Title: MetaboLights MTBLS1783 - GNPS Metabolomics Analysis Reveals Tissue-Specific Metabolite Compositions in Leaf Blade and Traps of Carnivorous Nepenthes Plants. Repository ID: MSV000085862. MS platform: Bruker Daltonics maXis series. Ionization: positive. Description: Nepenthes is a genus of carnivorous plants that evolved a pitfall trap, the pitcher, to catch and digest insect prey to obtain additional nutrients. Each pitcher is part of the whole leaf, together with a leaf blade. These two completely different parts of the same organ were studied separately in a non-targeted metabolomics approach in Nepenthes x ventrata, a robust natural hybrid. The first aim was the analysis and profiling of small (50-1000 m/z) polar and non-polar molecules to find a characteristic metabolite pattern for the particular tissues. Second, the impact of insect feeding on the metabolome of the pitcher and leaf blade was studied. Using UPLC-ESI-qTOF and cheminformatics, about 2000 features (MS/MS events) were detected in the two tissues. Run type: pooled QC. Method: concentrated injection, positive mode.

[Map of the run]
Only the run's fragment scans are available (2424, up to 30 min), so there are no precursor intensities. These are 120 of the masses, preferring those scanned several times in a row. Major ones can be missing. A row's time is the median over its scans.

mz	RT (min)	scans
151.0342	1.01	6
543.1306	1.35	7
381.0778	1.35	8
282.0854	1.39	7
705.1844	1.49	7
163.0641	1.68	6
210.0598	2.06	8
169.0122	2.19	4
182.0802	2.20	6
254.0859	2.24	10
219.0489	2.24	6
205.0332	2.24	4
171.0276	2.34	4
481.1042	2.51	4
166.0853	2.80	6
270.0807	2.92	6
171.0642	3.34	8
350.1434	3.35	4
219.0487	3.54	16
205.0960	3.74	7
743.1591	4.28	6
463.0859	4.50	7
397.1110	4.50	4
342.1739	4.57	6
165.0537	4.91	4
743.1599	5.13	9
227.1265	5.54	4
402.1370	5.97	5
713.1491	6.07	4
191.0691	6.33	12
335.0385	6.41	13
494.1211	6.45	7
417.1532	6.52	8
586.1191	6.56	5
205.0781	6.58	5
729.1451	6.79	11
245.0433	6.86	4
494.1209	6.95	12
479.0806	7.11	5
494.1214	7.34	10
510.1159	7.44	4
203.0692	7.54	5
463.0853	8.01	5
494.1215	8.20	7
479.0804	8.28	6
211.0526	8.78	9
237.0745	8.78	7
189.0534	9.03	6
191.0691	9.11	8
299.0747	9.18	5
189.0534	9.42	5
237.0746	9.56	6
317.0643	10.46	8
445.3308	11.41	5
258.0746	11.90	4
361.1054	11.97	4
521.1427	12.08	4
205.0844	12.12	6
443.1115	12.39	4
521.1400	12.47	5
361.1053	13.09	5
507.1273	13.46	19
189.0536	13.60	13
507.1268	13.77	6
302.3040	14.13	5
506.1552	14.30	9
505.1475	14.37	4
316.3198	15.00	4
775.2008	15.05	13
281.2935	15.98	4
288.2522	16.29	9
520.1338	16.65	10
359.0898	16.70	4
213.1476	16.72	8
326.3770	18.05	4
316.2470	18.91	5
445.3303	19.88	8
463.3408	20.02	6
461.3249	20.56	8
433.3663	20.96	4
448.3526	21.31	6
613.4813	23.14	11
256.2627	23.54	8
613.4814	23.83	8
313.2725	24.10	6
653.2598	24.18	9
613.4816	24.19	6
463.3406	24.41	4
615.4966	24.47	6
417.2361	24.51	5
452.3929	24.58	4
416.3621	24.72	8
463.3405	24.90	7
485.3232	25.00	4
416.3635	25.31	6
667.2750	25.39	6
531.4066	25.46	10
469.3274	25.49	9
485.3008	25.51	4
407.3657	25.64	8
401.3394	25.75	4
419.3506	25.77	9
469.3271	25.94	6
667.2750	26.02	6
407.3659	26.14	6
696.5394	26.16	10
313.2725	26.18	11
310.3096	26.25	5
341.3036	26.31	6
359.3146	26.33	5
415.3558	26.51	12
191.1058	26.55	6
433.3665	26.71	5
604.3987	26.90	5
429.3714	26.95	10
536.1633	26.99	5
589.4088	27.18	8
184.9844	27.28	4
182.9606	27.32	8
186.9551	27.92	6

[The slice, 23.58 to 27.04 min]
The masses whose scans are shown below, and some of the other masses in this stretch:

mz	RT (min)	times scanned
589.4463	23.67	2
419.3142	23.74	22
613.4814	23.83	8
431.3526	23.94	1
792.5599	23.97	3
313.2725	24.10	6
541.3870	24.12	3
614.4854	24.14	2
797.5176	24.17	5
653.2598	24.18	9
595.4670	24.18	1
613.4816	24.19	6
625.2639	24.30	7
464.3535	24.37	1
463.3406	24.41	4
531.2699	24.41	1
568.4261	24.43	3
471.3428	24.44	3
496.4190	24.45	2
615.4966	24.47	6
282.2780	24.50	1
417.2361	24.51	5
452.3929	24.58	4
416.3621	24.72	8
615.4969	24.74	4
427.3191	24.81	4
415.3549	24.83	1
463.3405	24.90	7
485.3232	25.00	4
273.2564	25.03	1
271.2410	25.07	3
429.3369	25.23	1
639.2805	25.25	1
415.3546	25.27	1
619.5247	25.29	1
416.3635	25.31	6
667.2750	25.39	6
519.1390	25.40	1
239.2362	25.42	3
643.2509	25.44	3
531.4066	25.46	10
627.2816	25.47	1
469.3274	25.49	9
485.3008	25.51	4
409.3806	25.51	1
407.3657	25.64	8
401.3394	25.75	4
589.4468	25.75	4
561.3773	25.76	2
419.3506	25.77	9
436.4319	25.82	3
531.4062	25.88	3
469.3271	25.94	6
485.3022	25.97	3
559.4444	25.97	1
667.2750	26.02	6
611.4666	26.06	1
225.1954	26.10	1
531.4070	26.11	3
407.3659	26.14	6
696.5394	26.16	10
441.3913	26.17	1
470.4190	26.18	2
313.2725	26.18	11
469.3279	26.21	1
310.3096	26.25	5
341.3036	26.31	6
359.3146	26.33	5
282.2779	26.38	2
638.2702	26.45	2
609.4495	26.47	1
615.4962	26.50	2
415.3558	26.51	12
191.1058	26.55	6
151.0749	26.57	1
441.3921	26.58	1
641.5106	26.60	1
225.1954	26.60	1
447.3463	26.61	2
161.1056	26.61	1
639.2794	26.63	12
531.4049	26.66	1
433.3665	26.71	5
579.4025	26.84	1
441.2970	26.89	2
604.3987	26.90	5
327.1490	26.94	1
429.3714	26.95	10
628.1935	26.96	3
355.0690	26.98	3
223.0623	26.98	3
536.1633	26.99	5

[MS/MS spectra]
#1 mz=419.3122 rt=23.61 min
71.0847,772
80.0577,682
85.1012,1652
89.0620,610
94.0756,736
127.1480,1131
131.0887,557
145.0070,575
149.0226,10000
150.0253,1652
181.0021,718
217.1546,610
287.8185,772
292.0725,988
Tentative composition C26H43O4+. Estimated probability 0.84.
Structure candidates for C26H42O4 [M+H]+, most likely first: Diisononyl phthalate, CC(C)CCCCCCOC(=O)c1ccccc1C(=O)OCCCCCCC(C)C, p=0.14; not listed, p=0.86
Peak formulas, by exact mass: m/z 71.0847 C5H11+; m/z 85.1012 C6H13+; m/z 127.1480 C9H19+; m/z 149.0226 C8H5O3+

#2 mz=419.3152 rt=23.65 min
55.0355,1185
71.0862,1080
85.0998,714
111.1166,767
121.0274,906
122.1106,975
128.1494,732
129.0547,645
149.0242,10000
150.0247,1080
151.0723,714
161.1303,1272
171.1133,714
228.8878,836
Tentative composition C26H43O4+.

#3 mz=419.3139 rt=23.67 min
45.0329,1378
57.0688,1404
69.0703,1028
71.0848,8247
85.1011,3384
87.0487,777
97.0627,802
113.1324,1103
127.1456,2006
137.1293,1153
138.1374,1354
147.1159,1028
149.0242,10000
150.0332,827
Ion formula C26H43O4+; adduct and structure open. This scan alone may not settle the call. Estimated probability 0.98.
Structure candidates for C26H42O4 [M+H]+, most likely first: bis(2,2-dimethylheptyl) benzene-1,2-dicarboxylate, CCCCCC(C)(C)COC(=O)c1ccccc1C(=O)OCC(C)(C)CCCCC, p=0.04; Maxacalcitol, C=C1C(=CC=C2CCCC3(C)C2CCC3C(C)OCCC(C)(C)O)CC(O)CC1O, p=0.04; CCCC(C)(C)CCCOC(=O)c1ccccc1C(=O)OCCCC(C)CC(C)C, p=0.04; bis(5-ethylheptyl) benzene-1,2-dicarboxylate, CCC(CC)CCCCOC(=O)c1ccccc1C(=O)OCCCCC(CC)CC, p=0.03; not listed, p=0.85
Peak formulas, by exact mass: m/z 45.0329 C2H5O+; m/z 57.0688 C4H9+; m/z 69.0703 C5H9+; m/z 71.0848 C5H11+; m/z 85.1011 C6H13+; m/z 113.1324 C8H17+; m/z 147.1159 C11H15+; m/z 149.0242 C8H5O3+

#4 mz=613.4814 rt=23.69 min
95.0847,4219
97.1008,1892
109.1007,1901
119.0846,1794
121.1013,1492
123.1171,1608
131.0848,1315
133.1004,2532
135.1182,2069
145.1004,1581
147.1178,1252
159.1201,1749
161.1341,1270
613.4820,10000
Likely formula C39H64O5 ([M+H]+, ion C39H65O5+). Estimated probability 0.81.
Peak formulas, by exact mass: m/z 95.0847 C7H11+; m/z 97.1008 C7H13+; m/z 109.1007 C8H13+; m/z 119.0846 C9H11+; m/z 121.1013 C9H13+; m/z 123.1171 C9H15+; m/z 131.0848 C10H11+; m/z 133.1004 C10H13+; m/z 145.1004 C11H13+; m/z 613.4820 precursor

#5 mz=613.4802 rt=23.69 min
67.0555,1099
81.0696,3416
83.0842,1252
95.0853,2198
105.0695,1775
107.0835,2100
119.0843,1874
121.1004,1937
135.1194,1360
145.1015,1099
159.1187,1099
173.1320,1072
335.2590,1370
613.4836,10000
Ion formula C39H65O5+; adduct and structure open. This scan alone may not settle the call.

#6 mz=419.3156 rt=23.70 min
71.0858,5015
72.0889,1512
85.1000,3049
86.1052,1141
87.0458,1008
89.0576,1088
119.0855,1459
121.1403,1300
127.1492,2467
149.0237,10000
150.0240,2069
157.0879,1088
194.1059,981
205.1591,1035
Likely formula C26H42O4 ([M+H]+, ion C26H43O4+). This scan alone may not settle the call. Estimated probability 0.77.
Structure candidates for C26H42O4 [M+H]+, most likely first: Diisononyl phthalate, CC(C)CCCCCCOC(=O)c1ccccc1C(=O)OCCCCCCC(C)C, p=0.09; Octyl decyl phthalate, CCCCCCCCCCOC(=O)c1ccccc1C(=O)OCCCCCCCC, p=0.05; not listed, p=0.86
Peak formulas, by exact mass: m/z 71.0858 C5H11+; m/z 119.0855 C9H11+; m/z 149.0237 C8H5O3+; m/z 205.1591 C14H21O+

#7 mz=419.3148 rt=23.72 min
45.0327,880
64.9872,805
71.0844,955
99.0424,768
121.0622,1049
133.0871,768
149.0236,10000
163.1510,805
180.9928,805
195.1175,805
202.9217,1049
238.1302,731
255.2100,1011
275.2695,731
Tentative composition C26H43O4+. Estimated probability 0.76. Class: Benzene and substituted derivatives.
Structure candidates for C26H42O4 [M+H]+, most likely first: Diisononyl phthalate, CC(C)CCCCCCOC(=O)c1ccccc1C(=O)OCCCCCCC(C)C, p=0.10; not listed, p=0.90
Peak formulas, by exact mass: m/z 45.0327 C2H5O+; m/z 149.0236 C8H5O3+; m/z 195.1175 C15H15+; m/z 255.2100 C19H27+

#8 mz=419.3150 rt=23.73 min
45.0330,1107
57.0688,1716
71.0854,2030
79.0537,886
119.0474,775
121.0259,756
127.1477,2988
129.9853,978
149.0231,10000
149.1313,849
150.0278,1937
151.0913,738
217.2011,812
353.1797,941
Likely formula C26H42O4 ([M+H]+, ion C26H43O4+). Estimated probability 0.73. Class: Benzene and substituted derivatives.
Structure candidates for C26H42O4 [M+H]+, most likely first: Diisononyl phthalate, CC(C)CCCCCCOC(=O)c1ccccc1C(=O)OCCCCCCC(C)C, p=0.07; Octyl decyl phthalate, CCCCCCCCCCOC(=O)c1ccccc1C(=O)OCCCCCCCC, p=0.03; not listed, p=0.90
Peak formulas, by exact mass: m/z 45.0330 C2H5O+; m/z 71.0854 C5H11+; m/z 79.0537 C6H7+; m/z 127.1477 C9H19+; m/z 149.0231 C8H5O3+

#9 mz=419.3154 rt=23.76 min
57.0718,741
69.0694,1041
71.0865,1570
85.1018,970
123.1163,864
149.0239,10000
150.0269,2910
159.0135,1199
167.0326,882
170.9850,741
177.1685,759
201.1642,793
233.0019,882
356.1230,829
Ion formula C26H43O4+; adduct and structure open. Estimated probability 0.95. Class: Benzene and substituted derivatives. This scan alone may not settle the call.
Structure candidates for C26H42O4 [M+H]+, most likely first: Diisononyl phthalate, CC(C)CCCCCCOC(=O)c1ccccc1C(=O)OCCCCCCC(C)C, p=0.06; Octyl decyl phthalate, CCCCCCCCCCOC(=O)c1ccccc1C(=O)OCCCCCCCC, p=0.04; not listed, p=0.90
Peak formulas, by exact mass: m/z 69.0694 C5H9+; m/z 85.1018 C6H13+; m/z 123.1163 C9H15+; m/z 149.0239 C8H5O3+; m/z 201.1642 C15H21+

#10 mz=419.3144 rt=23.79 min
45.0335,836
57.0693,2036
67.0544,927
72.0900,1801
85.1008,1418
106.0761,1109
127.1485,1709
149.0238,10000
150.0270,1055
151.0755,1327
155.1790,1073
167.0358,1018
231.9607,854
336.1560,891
Likely formula C26H42O4 ([M+H]+, ion C26H43O4+). Estimated probability 0.85. Class: Benzene and substituted derivatives.
Structure candidates for C26H42O4 [M+H]+, most likely first: Diisononyl phthalate, CC(C)CCCCCCOC(=O)c1ccccc1C(=O)OCCCCCCC(C)C, p=0.26; Octyl decyl phthalate, CCCCCCCCCCOC(=O)c1ccccc1C(=O)OCCCCCCCC, p=0.05; Bis(3,5,5-trimethylhexyl) phthalate, CC(CCOC(=O)c1ccccc1C(=O)OCCC(C)CC(C)(C)C)CC(C)(C)C, p=0.04; not listed, p=0.65
Peak formulas, by exact mass: m/z 45.0335 C2H5O+; m/z 57.0693 C4H9+; m/z 67.0544 C5H7+; m/z 85.1008 C6H13+; m/z 127.1485 C9H19+; m/z 149.0238 C8H5O3+; m/z 151.0755 C9H11O2+; m/z 155.1790 C11H23+

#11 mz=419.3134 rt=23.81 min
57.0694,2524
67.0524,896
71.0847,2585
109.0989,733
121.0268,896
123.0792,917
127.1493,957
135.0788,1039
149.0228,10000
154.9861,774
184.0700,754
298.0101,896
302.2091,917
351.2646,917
Likely formula C26H42O4 ([M+H]+, ion C26H43O4+). Estimated probability 0.88. Class: Benzene and substituted derivatives.
Structure candidates for C26H42O4 [M+H]+, most likely first: Diisononyl phthalate, CC(C)CCCCCCOC(=O)c1ccccc1C(=O)OCCCCCCC(C)C, p=0.18; Octyl decyl phthalate, CCCCCCCCCCOC(=O)c1ccccc1C(=O)OCCCCCCCC, p=0.05; Maxacalcitol, C=C1C(=CC=C2CCCC3(C)C2CCC3C(C)OCCC(C)(C)O)CC(O)CC1O, p=0.04; bis(4,5,5-trimethylhexyl) benzene-1,2-dicarboxylate, CC(CCCOC(=O)c1ccccc1C(=O)OCCCC(C)C(C)(C)C)C(C)(C)C, p=0.03; Dinonyl phthalate, CCCCCCCCCOC(=O)c1ccccc1C(=O)OCCCCCCCCC, p=0.03; not listed, p=0.67
Peak formulas, by exact mass: m/z 57.0694 C4H9+; m/z 71.0847 C5H11+; m/z 149.0228 C8H5O3+

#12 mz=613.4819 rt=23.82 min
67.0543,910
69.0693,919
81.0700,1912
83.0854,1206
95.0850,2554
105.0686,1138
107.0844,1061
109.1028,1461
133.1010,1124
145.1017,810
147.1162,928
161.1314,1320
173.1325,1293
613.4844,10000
Likely formula C39H64O5 ([M+H]+, ion C39H65O5+). Estimated probability 0.86. Class: Glycerolipids.
Peak formulas, by exact mass: m/z 67.0543 C5H7+; m/z 69.0693 C5H9+; m/z 81.0700 C6H9+; m/z 83.0854 C6H11+; m/z 95.0850 C7H11+; m/z 133.1010 C10H13+; m/z 145.1017 C11H13+; m/z 147.1162 C11H15+; m/z 161.1314 C12H17+; m/z 173.1325 C13H17+; m/z 613.4844 precursor

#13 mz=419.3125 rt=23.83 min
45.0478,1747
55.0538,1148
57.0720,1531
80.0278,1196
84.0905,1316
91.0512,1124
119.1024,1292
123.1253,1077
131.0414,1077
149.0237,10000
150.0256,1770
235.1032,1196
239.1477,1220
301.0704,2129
Ion formula C26H43O4+; adduct and structure open. This scan alone may not settle the call. Much of the strong signal is not assigned to this ion.

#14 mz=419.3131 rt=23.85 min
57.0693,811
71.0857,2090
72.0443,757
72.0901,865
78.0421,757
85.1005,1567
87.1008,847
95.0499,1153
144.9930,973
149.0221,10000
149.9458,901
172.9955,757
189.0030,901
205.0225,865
Likely formula C26H42O4 ([M+H]+, ion C26H43O4+).

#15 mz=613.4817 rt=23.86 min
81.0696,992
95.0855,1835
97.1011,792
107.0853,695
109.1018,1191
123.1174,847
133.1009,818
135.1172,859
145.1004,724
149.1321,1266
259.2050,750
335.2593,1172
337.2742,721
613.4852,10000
Tentative composition C39H65O5+.
Peak formulas, by exact mass: m/z 81.0696 C6H9+; m/z 95.0855 C7H11+; m/z 97.1011 C7H13+; m/z 107.0853 C8H11+; m/z 109.1018 C8H13+; m/z 123.1174 C9H15+; m/z 133.1009 C10H13+; m/z 135.1172 C10H15+; m/z 145.1004 C11H13+; m/z 149.1321 C11H17+; m/z 259.2050 C18H27O+; m/z 337.2742 C21H37O3+; m/z 613.4852 precursor

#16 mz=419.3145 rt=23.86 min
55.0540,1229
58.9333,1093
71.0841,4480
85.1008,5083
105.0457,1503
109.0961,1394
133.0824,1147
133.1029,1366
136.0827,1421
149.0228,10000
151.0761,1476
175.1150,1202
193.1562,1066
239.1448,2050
[M+H]+ of C26H42O4; best candidate, uncertain: Maxacalcitol, C=C1C(=CC=C2CCCC3(C)C2CCC3C(C)OCCC(C)(C)O)CC(O)CC1O. Estimated probability 0.58. Class: Benzene and substituted derivatives.
Structure candidates for C26H42O4 [M+H]+, most likely first: Maxacalcitol, C=C1C(=CC=C2CCCC3(C)C2CCC3C(C)OCCC(C)(C)O)CC(O)CC1O, p=0.58; not listed, p=0.42
Peak formulas, by exact mass: m/z 55.0540 C4H7+; m/z 85.1008 C6H13+; m/z 149.0228 C8H5O3+; m/z 151.0761 C9H11O2+

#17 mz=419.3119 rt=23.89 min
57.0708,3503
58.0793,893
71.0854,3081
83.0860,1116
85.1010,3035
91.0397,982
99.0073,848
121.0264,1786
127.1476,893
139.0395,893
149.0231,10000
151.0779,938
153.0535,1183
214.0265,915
Tentative composition C26H43O4+. Estimated probability 0.68. Class: Benzene and substituted derivatives.
Peak formulas, by exact mass: m/z 57.0708 C4H9+; m/z 71.0854 C5H11+; m/z 83.0860 C6H11+; m/z 85.1010 C6H13+; m/z 91.0397 C3H7O3+; m/z 99.0073 C4H3O3+; m/z 127.1476 C9H19+; m/z 139.0395 C7H7O3+; m/z 149.0231 C8H5O3+

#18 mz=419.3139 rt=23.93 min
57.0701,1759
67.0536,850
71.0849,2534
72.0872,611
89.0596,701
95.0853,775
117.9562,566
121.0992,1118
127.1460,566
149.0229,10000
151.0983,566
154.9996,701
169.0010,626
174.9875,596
Likely formula C26H42O4 ([M+H]+, ion C26H43O4+). Estimated probability 0.75. Class: Benzene and substituted derivatives.
Structure candidates for C26H42O4 [M+H]+, most likely first: Maxacalcitol, C=C1C(=CC=C2CCCC3(C)C2CCC3C(C)OCCC(C)(C)O)CC(O)CC1O, p=0.26; Diisononyl phthalate, CC(C)CCCCCCOC(=O)c1ccccc1C(=O)OCCCCCCC(C)C, p=0.07; Octyl decyl phthalate, CCCCCCCCCCOC(=O)c1ccccc1C(=O)OCCCCCCCC, p=0.03; bis(4,5,5-trimethylhexyl) benzene-1,2-dicarboxylate, CC(CCCOC(=O)c1ccccc1C(=O)OCCCC(C)C(C)(C)C)C(C)(C)C, p=0.03; not listed, p=0.61
Peak formulas, by exact mass: m/z 57.0701 C4H9+; m/z 67.0536 C5H7+; m/z 71.0849 C5H11+; m/z 95.0853 C7H11+; m/z 149.0229 C8H5O3+

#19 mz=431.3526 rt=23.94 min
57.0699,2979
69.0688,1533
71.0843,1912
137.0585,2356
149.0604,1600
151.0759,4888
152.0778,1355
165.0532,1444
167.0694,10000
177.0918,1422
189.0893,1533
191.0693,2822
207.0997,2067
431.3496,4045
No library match. No confident formula. Small ions: 151.0759 C9H11O2+, 57.0699 C4H9+.

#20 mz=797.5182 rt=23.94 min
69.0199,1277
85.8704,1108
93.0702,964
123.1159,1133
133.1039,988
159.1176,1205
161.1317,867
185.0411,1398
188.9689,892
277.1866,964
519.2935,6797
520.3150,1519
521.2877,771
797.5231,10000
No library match. No confident formula. Small ions: 161.1317 C12H17+, 93.0702 C7H9+.

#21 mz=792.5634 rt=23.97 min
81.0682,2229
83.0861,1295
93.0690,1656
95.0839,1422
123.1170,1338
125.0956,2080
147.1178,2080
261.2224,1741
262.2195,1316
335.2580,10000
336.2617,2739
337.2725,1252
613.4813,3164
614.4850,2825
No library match. No confident formula. Small ions: 123.1170 C9H15+, 83.0861 C6H11+.

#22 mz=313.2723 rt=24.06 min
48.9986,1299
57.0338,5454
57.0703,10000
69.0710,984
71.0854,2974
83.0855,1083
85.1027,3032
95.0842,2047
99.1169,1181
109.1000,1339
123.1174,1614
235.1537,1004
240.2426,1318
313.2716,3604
Ion formula C19H37O3+; adduct and structure open. This scan alone may not settle the call. Estimated probability 0.98.
Peak formulas, by exact mass: m/z 57.0338 C3H5O+; m/z 57.0703 C4H9+; m/z 71.0854 C5H11+; m/z 83.0855 C6H11+; m/z 99.1169 C7H15+; m/z 123.1174 C9H15+; m/z 313.2716 precursor

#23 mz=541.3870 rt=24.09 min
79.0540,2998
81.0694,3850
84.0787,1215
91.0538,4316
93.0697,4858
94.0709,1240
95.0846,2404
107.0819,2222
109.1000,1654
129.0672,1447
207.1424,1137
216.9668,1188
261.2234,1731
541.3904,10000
Tentative composition C34H53O5+.

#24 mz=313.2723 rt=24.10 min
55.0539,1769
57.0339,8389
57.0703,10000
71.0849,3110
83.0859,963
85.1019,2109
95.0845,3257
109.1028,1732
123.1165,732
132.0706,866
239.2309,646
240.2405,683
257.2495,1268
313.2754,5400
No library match. No confident formula. Small ions: 123.1165 C9H15+, 83.0859 C6H11+, 71.0849 C5H11+, 57.0703 C4H9+, 57.0339 C3H5O+, 55.0539 C4H7+.

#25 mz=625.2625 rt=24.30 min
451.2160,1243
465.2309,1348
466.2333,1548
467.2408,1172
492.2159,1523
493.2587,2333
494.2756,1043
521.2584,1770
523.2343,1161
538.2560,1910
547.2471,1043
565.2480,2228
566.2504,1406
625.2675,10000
Tentative composition C35H37N4O7+.

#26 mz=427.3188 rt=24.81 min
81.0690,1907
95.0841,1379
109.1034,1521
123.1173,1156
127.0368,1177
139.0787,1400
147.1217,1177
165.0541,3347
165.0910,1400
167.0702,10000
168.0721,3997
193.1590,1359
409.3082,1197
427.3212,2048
Ion formula C28H43O3+; adduct and structure open. Estimated probability 0.97. Class: Prenol lipids.
Peak formulas, by exact mass: m/z 81.0690 C6H9+; m/z 123.1173 C9H15+; m/z 165.0541 C9H9O3+; m/z 165.0910 C10H13O2+; m/z 167.0702 C9H11O3+; m/z 193.1590 C13H21O+; m/z 409.3082 C28H41O2+ (loss of H2O); m/z 427.3212 precursor

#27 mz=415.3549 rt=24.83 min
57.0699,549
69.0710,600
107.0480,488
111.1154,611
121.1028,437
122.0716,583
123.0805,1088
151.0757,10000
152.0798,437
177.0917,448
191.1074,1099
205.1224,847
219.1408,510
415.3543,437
Ion formula C28H47O2+; adduct and structure open. Estimated probability 0.93. Class: Prenol lipids.
Structure candidates for C28H46O2 [M+H]+, most likely first: CC(C)=CCCC(C)CCCC(C)CCCC1(C)CCc2cc(O)c(C)c(C)c2O1, p=0.10; CC(=CCCC1(C)CCc2cc(O)c(C)c(C)c2O1)CCCC(C)CCCC(C)C, p=0.10; CC(=CCCC(C)CCCC1(C)CCc2cc(O)c(C)c(C)c2O1)CCCC(C)C, p=0.07; CC(=CCCC(C)CCCC1(C)CCc2c(C)c(O)cc(C)c2O1)CCCC(C)C, p=0.07; CC(C)=CCCC(C)CCCC(C)CCCC1(C)CCc2c(C)c(O)cc(C)c2O1, p=0.06; not listed, p=0.60
Peak formulas, by exact mass: m/z 57.0699 C4H9+; m/z 123.0805 C8H11O+; m/z 151.0757 C9H11O2+; m/z 177.0917 C11H13O2+; m/z 191.1074 C12H15O2+; m/z 205.1224 C13H17O2+; m/z 415.3543 precursor

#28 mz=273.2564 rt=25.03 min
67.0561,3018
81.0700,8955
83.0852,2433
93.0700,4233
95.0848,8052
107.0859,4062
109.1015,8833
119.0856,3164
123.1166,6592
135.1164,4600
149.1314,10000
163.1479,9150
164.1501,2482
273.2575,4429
Ion formula C20H33+; adduct and structure open. Estimated probability 1.00.
Peak formulas, by exact mass: m/z 81.0700 C6H9+; m/z 83.0852 C6H11+; m/z 93.0700 C7H9+; m/z 95.0848 C7H11+; m/z 107.0859 C8H11+; m/z 109.1015 C8H13+; m/z 119.0856 C9H11+; m/z 123.1166 C9H15+; m/z 135.1164 C10H15+; m/z 149.1314 C11H17+; m/z 163.1479 C12H19+; m/z 273.2575 precursor

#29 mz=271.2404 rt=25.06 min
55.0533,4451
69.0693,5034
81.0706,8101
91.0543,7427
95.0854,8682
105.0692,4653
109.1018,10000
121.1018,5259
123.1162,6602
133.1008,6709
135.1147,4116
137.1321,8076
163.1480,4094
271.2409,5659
Ion formula C20H31+; adduct and structure open. Estimated probability 1.00.
Peak formulas, by exact mass: m/z 55.0533 C4H7+; m/z 69.0693 C5H9+; m/z 81.0706 C6H9+; m/z 91.0543 C7H7+; m/z 95.0854 C7H11+; m/z 105.0692 C8H9+; m/z 109.1018 C8H13+; m/z 121.1018 C9H13+; m/z 123.1162 C9H15+; m/z 133.1008 C10H13+; m/z 137.1321 C10H17+; m/z 163.1480 C12H19+; m/z 271.2409 precursor

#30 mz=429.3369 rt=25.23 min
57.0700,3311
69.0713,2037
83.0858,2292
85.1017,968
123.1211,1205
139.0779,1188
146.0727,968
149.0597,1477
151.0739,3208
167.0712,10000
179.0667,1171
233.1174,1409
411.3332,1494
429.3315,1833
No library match. No confident formula. Small ions: 85.1017 C6H13+, 83.0858 C6H11+, 57.0700 C4H9+.

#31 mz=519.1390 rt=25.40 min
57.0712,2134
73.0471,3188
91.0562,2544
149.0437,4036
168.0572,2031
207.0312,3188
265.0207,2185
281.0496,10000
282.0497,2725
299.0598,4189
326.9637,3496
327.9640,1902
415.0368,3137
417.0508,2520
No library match. No confident formula.

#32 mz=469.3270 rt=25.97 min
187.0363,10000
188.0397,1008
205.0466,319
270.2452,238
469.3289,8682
Ion formula C28H46NaO4+; adduct and structure open. This ion alone may not settle the call. Estimated probability 0.93.
Peak formulas, by exact mass: m/z 187.0363 C9H8NaO3+; m/z 469.3289 precursor

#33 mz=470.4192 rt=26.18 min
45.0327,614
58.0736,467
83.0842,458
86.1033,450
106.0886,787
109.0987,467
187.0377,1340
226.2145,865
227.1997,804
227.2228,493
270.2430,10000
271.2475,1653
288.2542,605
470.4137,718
Ion formula C28H56NO4+; adduct and structure open. Estimated probability 0.95.
Peak formulas, by exact mass: m/z 45.0327 C2H5O+; m/z 227.1997 C14H27O2+; m/z 270.2430 C16H32NO2+; m/z 288.2542 C16H34NO3+

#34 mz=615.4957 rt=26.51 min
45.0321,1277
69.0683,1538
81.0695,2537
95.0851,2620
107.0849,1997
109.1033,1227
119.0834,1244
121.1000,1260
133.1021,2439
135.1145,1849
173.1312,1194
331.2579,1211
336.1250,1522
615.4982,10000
Ion formula C39H67O5+; adduct and structure open.

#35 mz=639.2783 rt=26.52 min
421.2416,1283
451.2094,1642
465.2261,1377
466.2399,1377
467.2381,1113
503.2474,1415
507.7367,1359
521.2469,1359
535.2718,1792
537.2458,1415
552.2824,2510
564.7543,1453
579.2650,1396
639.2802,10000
Tentative composition C36H39N4O7+. This scan alone may not settle the call.

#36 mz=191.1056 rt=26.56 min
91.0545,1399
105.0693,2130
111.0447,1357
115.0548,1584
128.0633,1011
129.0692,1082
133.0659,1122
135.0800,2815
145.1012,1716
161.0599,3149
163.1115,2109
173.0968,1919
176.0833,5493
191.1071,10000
Ion formula C12H15O2+; adduct and structure open. Estimated probability 0.99.
Peak formulas, by exact mass: m/z 91.0545 C7H7+; m/z 105.0693 C8H9+ (loss of C4H6O2); m/z 111.0447 C6H7O2+ (loss of C6H8); m/z 115.0548 C9H7+ (loss of C3H8O2); m/z 129.0692 C10H9+ (loss of C2H6O2); m/z 135.0800 C9H11O+ (loss of C3H4O); m/z 145.1012 C11H13+ (loss of CH2O2); m/z 161.0599 C10H9O2+ (loss of C2H6); m/z 163.1115 C11H15O+ (loss of CO); m/z 173.0968 C12H13O+ (loss of H2O); m/z 176.0833 C11H12O2+•; m/z 191.1071 precursor

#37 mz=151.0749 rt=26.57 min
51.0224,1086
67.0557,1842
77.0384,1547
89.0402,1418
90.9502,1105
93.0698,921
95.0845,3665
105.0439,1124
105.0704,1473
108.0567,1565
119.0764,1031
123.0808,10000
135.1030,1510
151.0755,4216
Ion formula C9H11O2+; adduct and structure open. Estimated probability 1.00.
Structure candidates for C9H10O2 [M+H]+, most likely first: 2-Ethyl-4-(2-furanyl)-2-propenal, CCC(C=O)=Cc1ccco1, p=0.10; 2-(furan-3-ylmethylidene)butanal, CCC(C=O)=Cc1ccoc1, p=0.09; 2-(2-methylpropylidene)cyclopent-4-ene-1,3-dione, CC(C)C=C1C(=O)C=CC1=O, p=0.04; not listed, p=0.77
Peak formulas, by exact mass: m/z 51.0224 C4H3+; m/z 77.0384 C6H5+ (loss of C3H6O2); m/z 93.0698 C7H9+ (loss of C2H2O2); m/z 95.0845 C7H11+ (loss of C2O2); m/z 105.0704 C8H9+ (loss of CH2O2); m/z 108.0567 C7H8O+•; m/z 123.0808 C8H11O+ (loss of CO); m/z 151.0755 precursor

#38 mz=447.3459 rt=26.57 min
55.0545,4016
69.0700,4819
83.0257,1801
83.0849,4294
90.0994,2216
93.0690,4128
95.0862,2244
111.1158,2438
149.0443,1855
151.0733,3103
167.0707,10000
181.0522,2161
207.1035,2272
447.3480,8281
Tentative composition C28H47O4+.

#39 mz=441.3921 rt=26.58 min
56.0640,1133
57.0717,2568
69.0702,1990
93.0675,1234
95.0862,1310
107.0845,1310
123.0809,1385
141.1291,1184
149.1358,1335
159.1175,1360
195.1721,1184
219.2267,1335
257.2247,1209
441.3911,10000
Ion formula C27H53O4+; adduct and structure open. This scan alone may not settle the call.

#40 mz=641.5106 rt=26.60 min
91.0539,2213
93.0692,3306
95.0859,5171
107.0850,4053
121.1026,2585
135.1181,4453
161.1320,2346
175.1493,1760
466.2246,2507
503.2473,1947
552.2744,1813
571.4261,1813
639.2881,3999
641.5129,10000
Tentative composition C41H69O5+.

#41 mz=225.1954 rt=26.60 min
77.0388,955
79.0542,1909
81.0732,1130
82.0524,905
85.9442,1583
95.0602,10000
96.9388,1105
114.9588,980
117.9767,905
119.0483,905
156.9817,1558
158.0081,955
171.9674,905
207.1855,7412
Likely formula C13H24N2O ([M+H]+, ion C13H25N2O+). Estimated probability 0.83.
Peak formulas, by exact mass: m/z 77.0388 C6H5+; m/z 79.0542 C6H7+; m/z 95.0602 C5H7N2+; m/z 119.0483 C8H7O+; m/z 207.1855 C13H23N2+ (loss of H2O)

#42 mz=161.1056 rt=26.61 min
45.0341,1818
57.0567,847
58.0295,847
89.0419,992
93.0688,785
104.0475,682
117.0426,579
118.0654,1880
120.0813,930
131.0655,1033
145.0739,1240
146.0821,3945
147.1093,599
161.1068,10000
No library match. No confident formula. Small ions: 118.0654 C8H8N+.

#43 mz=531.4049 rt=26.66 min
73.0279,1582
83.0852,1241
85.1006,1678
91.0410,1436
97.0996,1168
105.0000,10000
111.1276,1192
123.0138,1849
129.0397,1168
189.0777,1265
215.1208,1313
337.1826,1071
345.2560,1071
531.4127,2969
Likely CCCCCCCCCCCCOC(=O)CCSCCC(=O)OCCCCCCC(O)CCCCC or a close isomer (C30H58O5S, [M+H]+). Estimated probability 0.75. Class: Carboxylic acids and derivatives.
Peak formulas, by exact mass: m/z 73.0279 C3H5O2+; m/z 83.0852 C6H11+; m/z 85.1006 C6H13+; m/z 105.0000 C3H5O2S+; m/z 531.4127 precursor

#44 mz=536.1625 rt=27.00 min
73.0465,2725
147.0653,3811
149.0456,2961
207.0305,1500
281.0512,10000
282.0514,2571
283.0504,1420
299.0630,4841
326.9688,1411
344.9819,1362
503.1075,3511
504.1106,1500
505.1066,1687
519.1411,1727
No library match. No confident formula. Small ions: 149.0456 C6H5N4O+, 147.0653 C6H11O4+.

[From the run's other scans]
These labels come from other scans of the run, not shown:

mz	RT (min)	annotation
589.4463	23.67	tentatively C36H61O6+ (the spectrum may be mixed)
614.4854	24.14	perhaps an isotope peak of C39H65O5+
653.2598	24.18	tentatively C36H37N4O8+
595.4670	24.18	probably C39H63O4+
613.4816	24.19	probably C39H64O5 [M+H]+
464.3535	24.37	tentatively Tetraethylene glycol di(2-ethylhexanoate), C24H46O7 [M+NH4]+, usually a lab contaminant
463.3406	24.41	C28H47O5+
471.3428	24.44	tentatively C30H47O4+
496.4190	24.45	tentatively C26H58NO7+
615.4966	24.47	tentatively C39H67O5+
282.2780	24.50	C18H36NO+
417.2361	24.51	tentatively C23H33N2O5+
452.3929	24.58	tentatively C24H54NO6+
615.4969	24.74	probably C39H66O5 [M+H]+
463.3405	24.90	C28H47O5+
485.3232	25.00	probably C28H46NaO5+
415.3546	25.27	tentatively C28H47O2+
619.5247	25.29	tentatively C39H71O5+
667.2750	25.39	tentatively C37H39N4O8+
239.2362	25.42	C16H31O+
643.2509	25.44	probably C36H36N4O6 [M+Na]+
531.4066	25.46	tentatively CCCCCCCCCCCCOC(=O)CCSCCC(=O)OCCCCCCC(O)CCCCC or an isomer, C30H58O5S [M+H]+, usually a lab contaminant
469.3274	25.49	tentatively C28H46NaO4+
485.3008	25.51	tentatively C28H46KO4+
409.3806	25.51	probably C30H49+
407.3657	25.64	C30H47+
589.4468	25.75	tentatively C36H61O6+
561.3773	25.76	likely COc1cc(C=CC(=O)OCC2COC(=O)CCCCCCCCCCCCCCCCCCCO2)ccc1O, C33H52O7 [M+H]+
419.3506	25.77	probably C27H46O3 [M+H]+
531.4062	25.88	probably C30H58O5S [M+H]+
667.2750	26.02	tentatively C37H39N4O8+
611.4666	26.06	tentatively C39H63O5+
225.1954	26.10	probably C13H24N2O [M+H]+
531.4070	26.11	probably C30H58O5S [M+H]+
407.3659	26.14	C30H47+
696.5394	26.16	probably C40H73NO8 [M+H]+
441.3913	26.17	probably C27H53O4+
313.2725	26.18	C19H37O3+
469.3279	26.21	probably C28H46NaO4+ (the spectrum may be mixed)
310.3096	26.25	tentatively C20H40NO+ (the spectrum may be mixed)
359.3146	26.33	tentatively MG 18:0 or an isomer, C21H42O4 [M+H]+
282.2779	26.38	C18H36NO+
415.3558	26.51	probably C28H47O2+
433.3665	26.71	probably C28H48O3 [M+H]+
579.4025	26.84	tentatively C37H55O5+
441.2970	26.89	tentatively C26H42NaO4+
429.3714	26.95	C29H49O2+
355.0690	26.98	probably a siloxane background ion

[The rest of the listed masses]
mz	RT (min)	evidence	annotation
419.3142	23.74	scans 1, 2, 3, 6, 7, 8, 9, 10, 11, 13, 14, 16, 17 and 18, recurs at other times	tentatively Maxacalcitol, C26H42O4 [M+H]+ (perhaps background, or a peak's tail)
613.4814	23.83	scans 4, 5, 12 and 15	probably C39H64O5 [M+H]+
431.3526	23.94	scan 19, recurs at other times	not assigned (perhaps background, or a peak's tail)
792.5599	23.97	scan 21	not assigned
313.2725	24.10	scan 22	probably C19H37O3+
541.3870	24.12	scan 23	tentatively C34H53O5+
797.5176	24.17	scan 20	not assigned
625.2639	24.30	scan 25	tentatively C35H37N4O7+
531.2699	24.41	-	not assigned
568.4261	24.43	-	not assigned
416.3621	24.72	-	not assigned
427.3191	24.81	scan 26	C28H43O3+
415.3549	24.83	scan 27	C28H47O2+
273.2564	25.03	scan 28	C20H33+
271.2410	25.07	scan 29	C20H31+
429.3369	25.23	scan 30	not assigned
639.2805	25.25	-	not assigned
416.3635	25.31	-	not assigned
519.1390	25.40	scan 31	not assigned
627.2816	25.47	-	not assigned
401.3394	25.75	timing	probably [M+H-H2O]+ of the molecule that gives 419.3506 (C27H46O3)
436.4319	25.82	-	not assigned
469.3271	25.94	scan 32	probably C28H46NaO4+
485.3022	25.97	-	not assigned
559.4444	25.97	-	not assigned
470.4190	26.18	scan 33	C28H56NO4+
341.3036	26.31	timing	probably [M+H-H2O]+ of the molecule that gives 359.3146 (tentatively MG 18:0 or an isomer)
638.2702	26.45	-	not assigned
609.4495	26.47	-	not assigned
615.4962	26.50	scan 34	probably C39H67O5+
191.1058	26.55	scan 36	C12H15O2+
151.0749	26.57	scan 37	C9H11O2+
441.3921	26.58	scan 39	probably C27H53O4+
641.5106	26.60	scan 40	tentatively C41H69O5+
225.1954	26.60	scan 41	probably C13H24N2O [M+H]+
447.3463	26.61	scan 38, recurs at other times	tentatively C28H47O4+ (perhaps background, or a peak's tail)
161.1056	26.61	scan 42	not assigned
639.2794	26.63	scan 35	tentatively C36H39N4O7+
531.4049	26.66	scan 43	likely CCCCCCCCCCCCOC(=O)CCSCCC(=O)OCCCCCCC(O)CCCCC or an isomer, C30H58O5S [M+H]+, usually a lab contaminant
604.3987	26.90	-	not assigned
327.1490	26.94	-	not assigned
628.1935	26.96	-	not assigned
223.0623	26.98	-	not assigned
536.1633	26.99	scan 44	not assigned

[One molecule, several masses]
- At 25.77 min, 2 masses probably come from one molecule, C27H46O3: 419.3506 [M+H]+ and 401.3394 [M+H-H2O]+.
- At 26.33 min, 2 masses probably come from one molecule, tentatively MG 18:0 or an isomer (C21H42O4): 359.3146 [M+H]+ and 341.3036 [M+H-H2O]+.